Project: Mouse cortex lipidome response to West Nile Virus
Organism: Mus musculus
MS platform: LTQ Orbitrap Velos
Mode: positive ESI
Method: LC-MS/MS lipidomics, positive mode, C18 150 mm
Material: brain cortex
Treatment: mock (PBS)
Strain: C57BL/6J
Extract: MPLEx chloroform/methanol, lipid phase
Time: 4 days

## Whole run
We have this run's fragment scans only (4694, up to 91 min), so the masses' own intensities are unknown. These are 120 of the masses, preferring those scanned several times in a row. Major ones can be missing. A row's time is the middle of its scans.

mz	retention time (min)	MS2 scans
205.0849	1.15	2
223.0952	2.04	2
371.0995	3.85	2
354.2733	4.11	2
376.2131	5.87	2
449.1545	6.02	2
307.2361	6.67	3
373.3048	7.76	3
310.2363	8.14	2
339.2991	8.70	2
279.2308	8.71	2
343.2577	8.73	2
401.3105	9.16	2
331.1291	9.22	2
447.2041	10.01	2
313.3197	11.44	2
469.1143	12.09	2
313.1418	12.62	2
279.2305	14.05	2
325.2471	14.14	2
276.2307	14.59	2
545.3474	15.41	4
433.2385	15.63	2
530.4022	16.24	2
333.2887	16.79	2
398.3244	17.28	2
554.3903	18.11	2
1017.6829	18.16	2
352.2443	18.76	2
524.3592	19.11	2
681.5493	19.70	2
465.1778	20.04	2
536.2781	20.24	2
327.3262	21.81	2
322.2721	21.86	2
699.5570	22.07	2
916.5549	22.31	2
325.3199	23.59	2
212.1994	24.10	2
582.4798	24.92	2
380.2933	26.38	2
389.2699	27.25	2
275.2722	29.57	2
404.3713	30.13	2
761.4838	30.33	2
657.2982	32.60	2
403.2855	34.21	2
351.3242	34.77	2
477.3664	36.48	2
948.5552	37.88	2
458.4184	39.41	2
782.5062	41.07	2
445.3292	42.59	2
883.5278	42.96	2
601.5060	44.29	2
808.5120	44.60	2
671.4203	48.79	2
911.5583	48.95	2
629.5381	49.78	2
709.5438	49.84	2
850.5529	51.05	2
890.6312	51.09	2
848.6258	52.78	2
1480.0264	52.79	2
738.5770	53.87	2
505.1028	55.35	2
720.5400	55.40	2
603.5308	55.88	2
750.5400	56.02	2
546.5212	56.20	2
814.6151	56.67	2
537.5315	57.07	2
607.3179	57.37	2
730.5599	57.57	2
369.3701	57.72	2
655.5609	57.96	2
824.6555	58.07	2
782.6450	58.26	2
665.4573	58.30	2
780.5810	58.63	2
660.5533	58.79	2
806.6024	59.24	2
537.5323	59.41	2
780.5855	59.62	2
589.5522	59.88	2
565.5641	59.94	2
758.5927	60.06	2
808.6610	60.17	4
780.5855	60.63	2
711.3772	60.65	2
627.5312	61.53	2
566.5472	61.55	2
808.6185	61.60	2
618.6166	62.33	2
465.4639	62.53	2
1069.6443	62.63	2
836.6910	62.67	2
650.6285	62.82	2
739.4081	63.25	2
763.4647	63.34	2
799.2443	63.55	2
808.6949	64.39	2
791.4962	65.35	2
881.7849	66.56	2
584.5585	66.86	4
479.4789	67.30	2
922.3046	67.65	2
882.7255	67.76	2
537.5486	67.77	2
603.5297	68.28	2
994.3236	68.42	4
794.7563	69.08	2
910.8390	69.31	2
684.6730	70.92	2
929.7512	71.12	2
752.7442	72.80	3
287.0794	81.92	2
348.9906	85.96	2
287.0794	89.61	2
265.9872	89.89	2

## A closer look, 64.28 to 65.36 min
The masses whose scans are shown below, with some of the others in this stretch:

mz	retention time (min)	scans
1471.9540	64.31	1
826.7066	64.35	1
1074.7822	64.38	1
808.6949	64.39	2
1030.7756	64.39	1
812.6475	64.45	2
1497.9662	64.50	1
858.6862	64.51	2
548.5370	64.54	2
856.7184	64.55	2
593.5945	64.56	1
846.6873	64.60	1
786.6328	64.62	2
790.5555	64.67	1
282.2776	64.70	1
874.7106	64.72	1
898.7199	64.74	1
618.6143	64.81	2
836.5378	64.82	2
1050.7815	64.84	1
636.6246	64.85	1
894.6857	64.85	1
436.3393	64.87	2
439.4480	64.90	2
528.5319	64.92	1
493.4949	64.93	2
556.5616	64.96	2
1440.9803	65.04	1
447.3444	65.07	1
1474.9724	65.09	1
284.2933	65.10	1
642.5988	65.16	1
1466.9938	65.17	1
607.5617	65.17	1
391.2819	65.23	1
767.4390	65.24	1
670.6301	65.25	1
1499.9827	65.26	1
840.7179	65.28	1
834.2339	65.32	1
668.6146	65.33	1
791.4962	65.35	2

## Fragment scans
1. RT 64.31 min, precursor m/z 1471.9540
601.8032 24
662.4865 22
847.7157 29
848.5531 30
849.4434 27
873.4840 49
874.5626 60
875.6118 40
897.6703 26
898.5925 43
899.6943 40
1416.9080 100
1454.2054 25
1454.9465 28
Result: Tentative composition C83H141O17P2+. This ion alone may not settle the call. Much of the strong signal is not assigned to this ion.

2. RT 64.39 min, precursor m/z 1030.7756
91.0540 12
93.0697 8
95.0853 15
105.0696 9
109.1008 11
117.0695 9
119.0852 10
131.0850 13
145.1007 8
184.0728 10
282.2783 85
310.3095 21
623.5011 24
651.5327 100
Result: Tentative composition C61H109NO9P+. This scan alone may not settle the call. Estimated probability 0.67.
Annotated peaks:
  m/z 91.0540 C7H7+
  m/z 93.0697 C7H9+
  m/z 95.0853 C7H11+
  m/z 105.0696 C8H9+
  m/z 109.1008 C8H13+
  m/z 117.0695 C9H9+
  m/z 119.0852 C9H11+
  m/z 131.0850 C10H11+
  m/z 145.1007 C11H13+
  m/z 184.0728 C5H15NO4P+
  m/z 282.2783 C18H36NO+
  m/z 310.3095 C20H40NO+
Possible structures for C61H108NO9P [M+H]+ (probability):
  CCC=CCC=CCC=CCCCCCCCCCC(=O)OCC(COP(=O)(O)OCCNC(=O)CCCCCCCCCCCCCCC)OC(=O)CCCCCCCCCC=CCC=CCC=CCC 0.06
  CCC=CCC=CCC=CCC=CCC=CCC=CCCCCCCCCCCCCCCCCC(=O)OCC(COP(=O)(O)OCCNC(=O)CCCCCCCCCCCCCCC)OC(=O)CCC 0.03
  CCC=CCC=CCC=CCCCCCCCCCC(=O)OC(COC(=O)CCCCCCC=CCC=CCC=CCCCCC)COP(=O)(O)OCCNC(=O)CCCCCCCCCCCCCCC 0.03
  not listed 0.88

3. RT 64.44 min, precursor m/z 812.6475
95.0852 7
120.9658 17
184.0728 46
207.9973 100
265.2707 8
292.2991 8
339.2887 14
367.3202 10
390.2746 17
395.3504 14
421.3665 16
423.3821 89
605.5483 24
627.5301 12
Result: Composition C47H91NO7P+; not identified further. Estimated probability 0.97. Likely class: Glycerophospholipids.
Annotated peaks:
  m/z 95.0852 C7H11+
  m/z 184.0728 C5H15NO4P+
  m/z 292.2991 C20H38N+
  m/z 339.2887 C21H39O3+
  m/z 367.3202 C23H43O3+
  m/z 390.2746 C20H41NO4P+
  m/z 395.3504 C25H47O3+
  m/z 421.3665 C27H49O3+
  m/z 423.3821 C27H51O3+
  m/z 605.5483 C39H73O4+

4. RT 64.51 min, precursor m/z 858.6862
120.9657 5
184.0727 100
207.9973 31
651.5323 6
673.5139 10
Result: PC 41:1, C49H96NO8P, [M+H]+; phosphatidylcholine by its class-specific fragments. Only the total of carbons and double bonds is known.
Annotated peaks:
  m/z 184.0727 C5H15NO4P+
  m/z 651.5323 C36H76O7P+
  m/z 673.5139 C38H74O7P+ (loss of C11H23NO)

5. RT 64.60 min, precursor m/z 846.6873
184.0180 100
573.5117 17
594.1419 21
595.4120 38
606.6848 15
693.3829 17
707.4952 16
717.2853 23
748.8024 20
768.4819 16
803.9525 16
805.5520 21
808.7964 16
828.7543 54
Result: Tentative composition C48H97NO8P+. This scan alone may not settle the call.

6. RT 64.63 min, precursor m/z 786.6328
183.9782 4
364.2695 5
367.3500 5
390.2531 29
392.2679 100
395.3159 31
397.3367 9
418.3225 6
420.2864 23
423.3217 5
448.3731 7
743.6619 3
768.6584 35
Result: Tentatively the lipid PE O-40:2 (C45H88NO7P, [M+H]+). This scan alone may not settle the call. Estimated probability 0.56.
Annotated peaks:
  m/z 395.3159 C24H43O4+
  m/z 420.2864 C21H43NO5P+
  m/z 423.3217 C22H48O5P+

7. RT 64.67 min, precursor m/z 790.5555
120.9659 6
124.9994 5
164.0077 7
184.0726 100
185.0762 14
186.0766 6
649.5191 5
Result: Tentatively the lipid PS 36:1 (C42H80NO10P, [M+H]+). The call may need more than this one scan. Estimated probability 0.58.
Annotated peaks:
  m/z 124.9994 C2H6O4P+
  m/z 184.0726 C5H15NO4P+

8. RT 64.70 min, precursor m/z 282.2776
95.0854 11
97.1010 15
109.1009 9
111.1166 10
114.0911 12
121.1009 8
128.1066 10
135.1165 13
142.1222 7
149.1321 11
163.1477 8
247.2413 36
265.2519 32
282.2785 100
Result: Tentatively the lipid FA 18:1 amide (C18H35NO, [M+H]+). Estimated probability 0.53.
Annotated peaks:
  m/z 95.0854 C7H11+ (loss of C11H25NO)
  m/z 97.1010 C7H13+ (loss of C11H23NO)
  m/z 109.1009 C8H13+ (loss of C10H23NO)
  m/z 111.1166 C8H15+ (loss of C10H21NO)
  m/z 114.0911 C6H12NO+ (loss of C12H24)
  m/z 121.1009 C9H13+
  m/z 128.1066 C7H14NO+ (loss of C11H22)
  m/z 135.1165 C10H15+
  m/z 142.1222 C8H16NO+ (loss of C10H20)
  m/z 149.1321 C11H17+
  m/z 247.2413 C18H31+ (loss of H2O + NH3)
  m/z 265.2519 C18H33O+ (loss of NH3)
  m/z 282.2785 precursor

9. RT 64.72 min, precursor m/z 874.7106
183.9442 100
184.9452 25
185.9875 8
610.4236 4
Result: Tentative composition C50H99NO8P+. The selected precursor is its M+2 isotope peak.

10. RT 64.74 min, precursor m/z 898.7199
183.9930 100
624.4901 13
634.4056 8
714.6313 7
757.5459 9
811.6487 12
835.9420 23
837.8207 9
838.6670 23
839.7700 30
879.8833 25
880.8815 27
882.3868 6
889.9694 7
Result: Tentative composition C52H101NO8P+. This scan alone may not settle the call.

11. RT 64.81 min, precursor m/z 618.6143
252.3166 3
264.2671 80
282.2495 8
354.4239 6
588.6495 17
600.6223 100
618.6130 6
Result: Fragments are those of a ceramide. Mass fits Cer 18:1;O2/23:0, C41H81NO3, as [M+H-H2O]+.
Annotated peaks:
  m/z 264.2671 C18H34N+
  m/z 618.6130 precursor

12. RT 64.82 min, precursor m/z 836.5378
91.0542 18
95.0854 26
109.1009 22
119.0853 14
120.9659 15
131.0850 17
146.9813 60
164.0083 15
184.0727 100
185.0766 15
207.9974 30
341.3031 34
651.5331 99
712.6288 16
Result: Probably PS 40:6, C46H78NO10P, as [M+H]+. Estimated probability 0.85.
Annotated peaks:
  m/z 91.0542 C7H7+
  m/z 95.0854 C7H11+
  m/z 109.1009 C8H13+
  m/z 119.0853 C9H11+
  m/z 131.0850 C10H11+
  m/z 184.0727 C5H15NO4P+
  m/z 341.3031 C21H41O3+

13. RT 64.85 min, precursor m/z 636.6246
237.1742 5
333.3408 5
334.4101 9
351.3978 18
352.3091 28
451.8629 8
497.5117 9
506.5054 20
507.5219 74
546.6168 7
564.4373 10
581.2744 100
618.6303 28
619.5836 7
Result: Tentative composition C41H82NO3+. This scan alone may not settle the call. Much of the strong signal is not assigned to this ion.

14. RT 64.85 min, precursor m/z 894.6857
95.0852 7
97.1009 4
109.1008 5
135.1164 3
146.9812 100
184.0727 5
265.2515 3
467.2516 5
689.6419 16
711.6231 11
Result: Tentatively the lipid PC 42:1 (C50H98NO8P, [M+Na]+). This ion alone may not settle the call. Estimated probability 0.55.
Annotated peaks:
  m/z 95.0852 C7H11+
  m/z 109.1008 C8H13+
  m/z 146.9812 C2H5NaO4P+
  m/z 467.2516 C23H41NaO6P+
  m/z 711.6231 C45H84NaO4+ (loss of C5H14NO4P)

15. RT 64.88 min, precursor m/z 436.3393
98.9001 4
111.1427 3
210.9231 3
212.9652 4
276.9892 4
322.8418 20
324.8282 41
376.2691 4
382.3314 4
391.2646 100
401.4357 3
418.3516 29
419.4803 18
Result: Tentative composition C26H46NO4+. Much of the strong signal is not assigned to this ion.

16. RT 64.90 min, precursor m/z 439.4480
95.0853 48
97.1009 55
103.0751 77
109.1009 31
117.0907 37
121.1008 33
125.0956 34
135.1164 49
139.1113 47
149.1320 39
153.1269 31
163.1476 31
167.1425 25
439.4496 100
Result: Likely formula C29H58O2 ([M+H]+, ion C29H59O2+). Estimated probability 0.95. Likely class: Fatty Acyls.
Annotated peaks:
  m/z 95.0853 C7H11+
  m/z 97.1009 C7H13+
  m/z 103.0751 C5H11O2+
  m/z 109.1009 C8H13+
  m/z 117.0907 C6H13O2+
  m/z 121.1008 C9H13+
  m/z 125.0956 C8H13O+
  m/z 135.1164 C10H15+
  m/z 139.1113 C9H15O+
  m/z 149.1320 C11H17+
  m/z 153.1269 C10H17O+
  m/z 163.1476 C12H19+
  m/z 167.1425 C11H19O+
  m/z 439.4496 precursor
Possible structures for C29H58O2 [M+H]+ (probability):
  Methyl octacosanoate, CCCCCCCCCCCCCCCCCCCCCCCCCCCC(=O)OC 0.24
  ethyl heptacosanoate, CCCCCCCCCCCCCCCCCCCCCCCCCCC(=O)OCC 0.04
  pentyl tetracosanoate, CCCCCCCCCCCCCCCCCCCCCCCC(=O)OCCCCC 0.04
  not listed 0.68

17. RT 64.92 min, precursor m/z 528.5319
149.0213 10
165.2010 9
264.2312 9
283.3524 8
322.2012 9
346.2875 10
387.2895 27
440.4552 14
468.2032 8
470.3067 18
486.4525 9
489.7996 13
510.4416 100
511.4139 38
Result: Tentative composition C33H70NO3+. This scan alone may not settle the call.

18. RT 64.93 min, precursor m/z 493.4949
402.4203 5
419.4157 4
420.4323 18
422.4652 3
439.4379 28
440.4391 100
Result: Tentative composition C33H65O2+. This ion alone may not settle the call.

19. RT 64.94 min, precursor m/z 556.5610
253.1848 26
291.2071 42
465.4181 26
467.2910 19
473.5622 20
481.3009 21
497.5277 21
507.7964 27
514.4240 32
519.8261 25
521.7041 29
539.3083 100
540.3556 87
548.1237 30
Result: Tentative composition C35H74NO3+. This scan alone may not settle the call. Much of the strong signal is not assigned to this ion.

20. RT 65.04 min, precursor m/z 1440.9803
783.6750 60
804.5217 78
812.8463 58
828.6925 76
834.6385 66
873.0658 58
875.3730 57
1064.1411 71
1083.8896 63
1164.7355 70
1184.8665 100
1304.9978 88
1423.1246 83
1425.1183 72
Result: Tentative composition C79H144NO17P2+. Much of the strong signal is not assigned to this ion.

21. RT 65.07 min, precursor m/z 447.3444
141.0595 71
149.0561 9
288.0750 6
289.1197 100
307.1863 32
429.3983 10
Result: Tentative composition C28H47O4+. This scan alone may not settle the call. Much of the strong signal is not assigned to this ion.

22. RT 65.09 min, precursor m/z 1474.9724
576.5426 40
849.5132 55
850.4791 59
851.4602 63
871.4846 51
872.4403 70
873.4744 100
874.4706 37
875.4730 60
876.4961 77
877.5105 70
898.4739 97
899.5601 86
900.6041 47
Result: Tentative composition C81H144NaO17P2+. The selected precursor is its M+1 isotope peak.

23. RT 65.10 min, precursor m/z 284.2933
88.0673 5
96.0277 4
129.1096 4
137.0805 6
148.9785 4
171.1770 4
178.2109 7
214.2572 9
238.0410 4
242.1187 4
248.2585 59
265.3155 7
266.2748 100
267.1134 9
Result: Tentative composition C18H38NO+.

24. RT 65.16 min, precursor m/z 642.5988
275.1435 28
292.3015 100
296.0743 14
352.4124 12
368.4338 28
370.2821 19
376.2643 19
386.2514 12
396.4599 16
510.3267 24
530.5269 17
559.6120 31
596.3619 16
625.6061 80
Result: Tentative composition C39H80NO5+.

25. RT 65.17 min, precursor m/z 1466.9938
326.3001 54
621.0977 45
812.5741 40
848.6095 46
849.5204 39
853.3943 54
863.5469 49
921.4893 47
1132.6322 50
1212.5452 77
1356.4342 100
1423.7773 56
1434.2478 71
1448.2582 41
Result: Tentative composition C81H144NO17P2+. The selected precursor is its M+2 isotope peak.

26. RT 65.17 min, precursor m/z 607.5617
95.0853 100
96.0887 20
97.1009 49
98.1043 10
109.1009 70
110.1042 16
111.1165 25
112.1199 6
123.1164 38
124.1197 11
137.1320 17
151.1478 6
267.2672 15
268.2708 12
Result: Composition C39H75O4+; not identified further. Estimated probability 1.00.
Annotated peaks:
  m/z 95.0853 C7H11+
  m/z 97.1009 C7H13+
  m/z 109.1009 C8H13+
  m/z 111.1165 C8H15+
  m/z 123.1164 C9H15+
  m/z 137.1320 C10H17+
  m/z 151.1478 C11H19+
  m/z 267.2672 C18H35O+

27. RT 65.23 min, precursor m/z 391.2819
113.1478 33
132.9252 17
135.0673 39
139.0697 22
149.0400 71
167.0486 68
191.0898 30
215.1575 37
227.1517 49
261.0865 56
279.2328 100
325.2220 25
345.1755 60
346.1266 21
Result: Tentative composition C24H39O4+. This scan alone may not settle the call.

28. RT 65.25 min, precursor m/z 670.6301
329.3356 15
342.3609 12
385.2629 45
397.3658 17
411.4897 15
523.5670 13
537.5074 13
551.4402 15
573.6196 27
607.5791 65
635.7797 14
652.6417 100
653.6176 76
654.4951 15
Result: Tentative composition C41H84NO5+. Much of the strong signal is not assigned to this ion.

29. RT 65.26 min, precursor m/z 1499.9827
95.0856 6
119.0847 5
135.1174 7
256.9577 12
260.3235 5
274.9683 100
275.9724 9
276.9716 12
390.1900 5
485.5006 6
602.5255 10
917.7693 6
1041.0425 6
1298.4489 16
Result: Low-mass fragments fit 119.0847 C9H11+, 95.0856 C7H11+.

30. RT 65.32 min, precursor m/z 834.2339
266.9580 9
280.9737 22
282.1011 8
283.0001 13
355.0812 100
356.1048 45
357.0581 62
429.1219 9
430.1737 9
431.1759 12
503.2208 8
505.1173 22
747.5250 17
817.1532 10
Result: Reads as siloxane background ion. This scan alone may not settle the call. Estimated probability 0.93.

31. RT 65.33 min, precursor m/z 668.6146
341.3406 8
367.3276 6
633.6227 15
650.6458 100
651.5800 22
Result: Tentative composition C41H82NO5+. Much of the strong signal is not assigned to this ion.

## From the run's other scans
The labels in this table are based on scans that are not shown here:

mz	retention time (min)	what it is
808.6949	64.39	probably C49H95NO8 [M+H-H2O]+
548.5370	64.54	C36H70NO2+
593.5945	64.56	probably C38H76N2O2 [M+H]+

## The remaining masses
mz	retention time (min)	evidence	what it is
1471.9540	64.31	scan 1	tentatively C83H141O17P2+ (the spectrum may be mixed)
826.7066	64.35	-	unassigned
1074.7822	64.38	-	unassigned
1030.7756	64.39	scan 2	tentatively C61H109NO9P+
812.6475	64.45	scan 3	C47H91NO7P+
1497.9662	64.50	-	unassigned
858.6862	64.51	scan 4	PC 41:1, C49H96NO8P [M+H]+
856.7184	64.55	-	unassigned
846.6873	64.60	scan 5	tentatively C48H97NO8P+
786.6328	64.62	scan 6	tentatively PE O-40:2, C45H88NO7P [M+H]+
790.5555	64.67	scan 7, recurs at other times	tentatively PS 36:1, C42H80NO10P [M+H]+ (perhaps background, or a peak's tail)
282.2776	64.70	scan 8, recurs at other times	tentatively FA 18:1 amide, C18H35NO [M+H]+, usually a lab contaminant (perhaps background, or a peak's tail)
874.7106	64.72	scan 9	perhaps an isotope peak of C50H99NO8P+
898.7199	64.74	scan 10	tentatively C52H101NO8P+
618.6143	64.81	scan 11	Cer 18:1;O2/23:0, C41H81NO3 [M+H-H2O]+
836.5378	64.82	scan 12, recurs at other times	likely PS 40:6, C46H78NO10P [M+H]+ (perhaps background, or a peak's tail)
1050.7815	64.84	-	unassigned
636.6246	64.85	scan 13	tentatively C41H82NO3+ (the spectrum may be mixed)
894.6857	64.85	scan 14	tentatively PC 42:1, C50H98NO8P [M+Na]+
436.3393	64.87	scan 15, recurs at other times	tentatively C26H46NO4+ (the spectrum may be mixed) (perhaps background, or a peak's tail)
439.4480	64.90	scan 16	probably C29H58O2 [M+H]+
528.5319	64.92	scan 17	tentatively C33H70NO3+
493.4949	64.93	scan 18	tentatively C33H65O2+
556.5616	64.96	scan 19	tentatively C35H74NO3+ (the spectrum may be mixed)
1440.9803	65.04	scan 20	tentatively C79H144NO17P2+ (the spectrum may be mixed)
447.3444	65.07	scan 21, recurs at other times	tentatively C28H47O4+ (the spectrum may be mixed) (perhaps background, or a peak's tail)
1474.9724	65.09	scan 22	perhaps an isotope peak of C81H144NaO17P2+
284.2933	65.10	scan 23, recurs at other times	tentatively C18H38NO+ (perhaps background, or a peak's tail)
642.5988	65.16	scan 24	tentatively C39H80NO5+
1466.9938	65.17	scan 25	perhaps an isotope peak of C81H144NO17P2+
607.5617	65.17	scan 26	C39H75O4+
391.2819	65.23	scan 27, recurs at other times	tentatively C24H39O4+ (perhaps background, or a peak's tail)
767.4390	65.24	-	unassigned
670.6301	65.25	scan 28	tentatively C41H84NO5+ (the spectrum may be mixed)
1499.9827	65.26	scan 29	unassigned
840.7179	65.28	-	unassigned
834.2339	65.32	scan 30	probably a siloxane background ion
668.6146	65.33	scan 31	tentatively C41H82NO5+ (the spectrum may be mixed)
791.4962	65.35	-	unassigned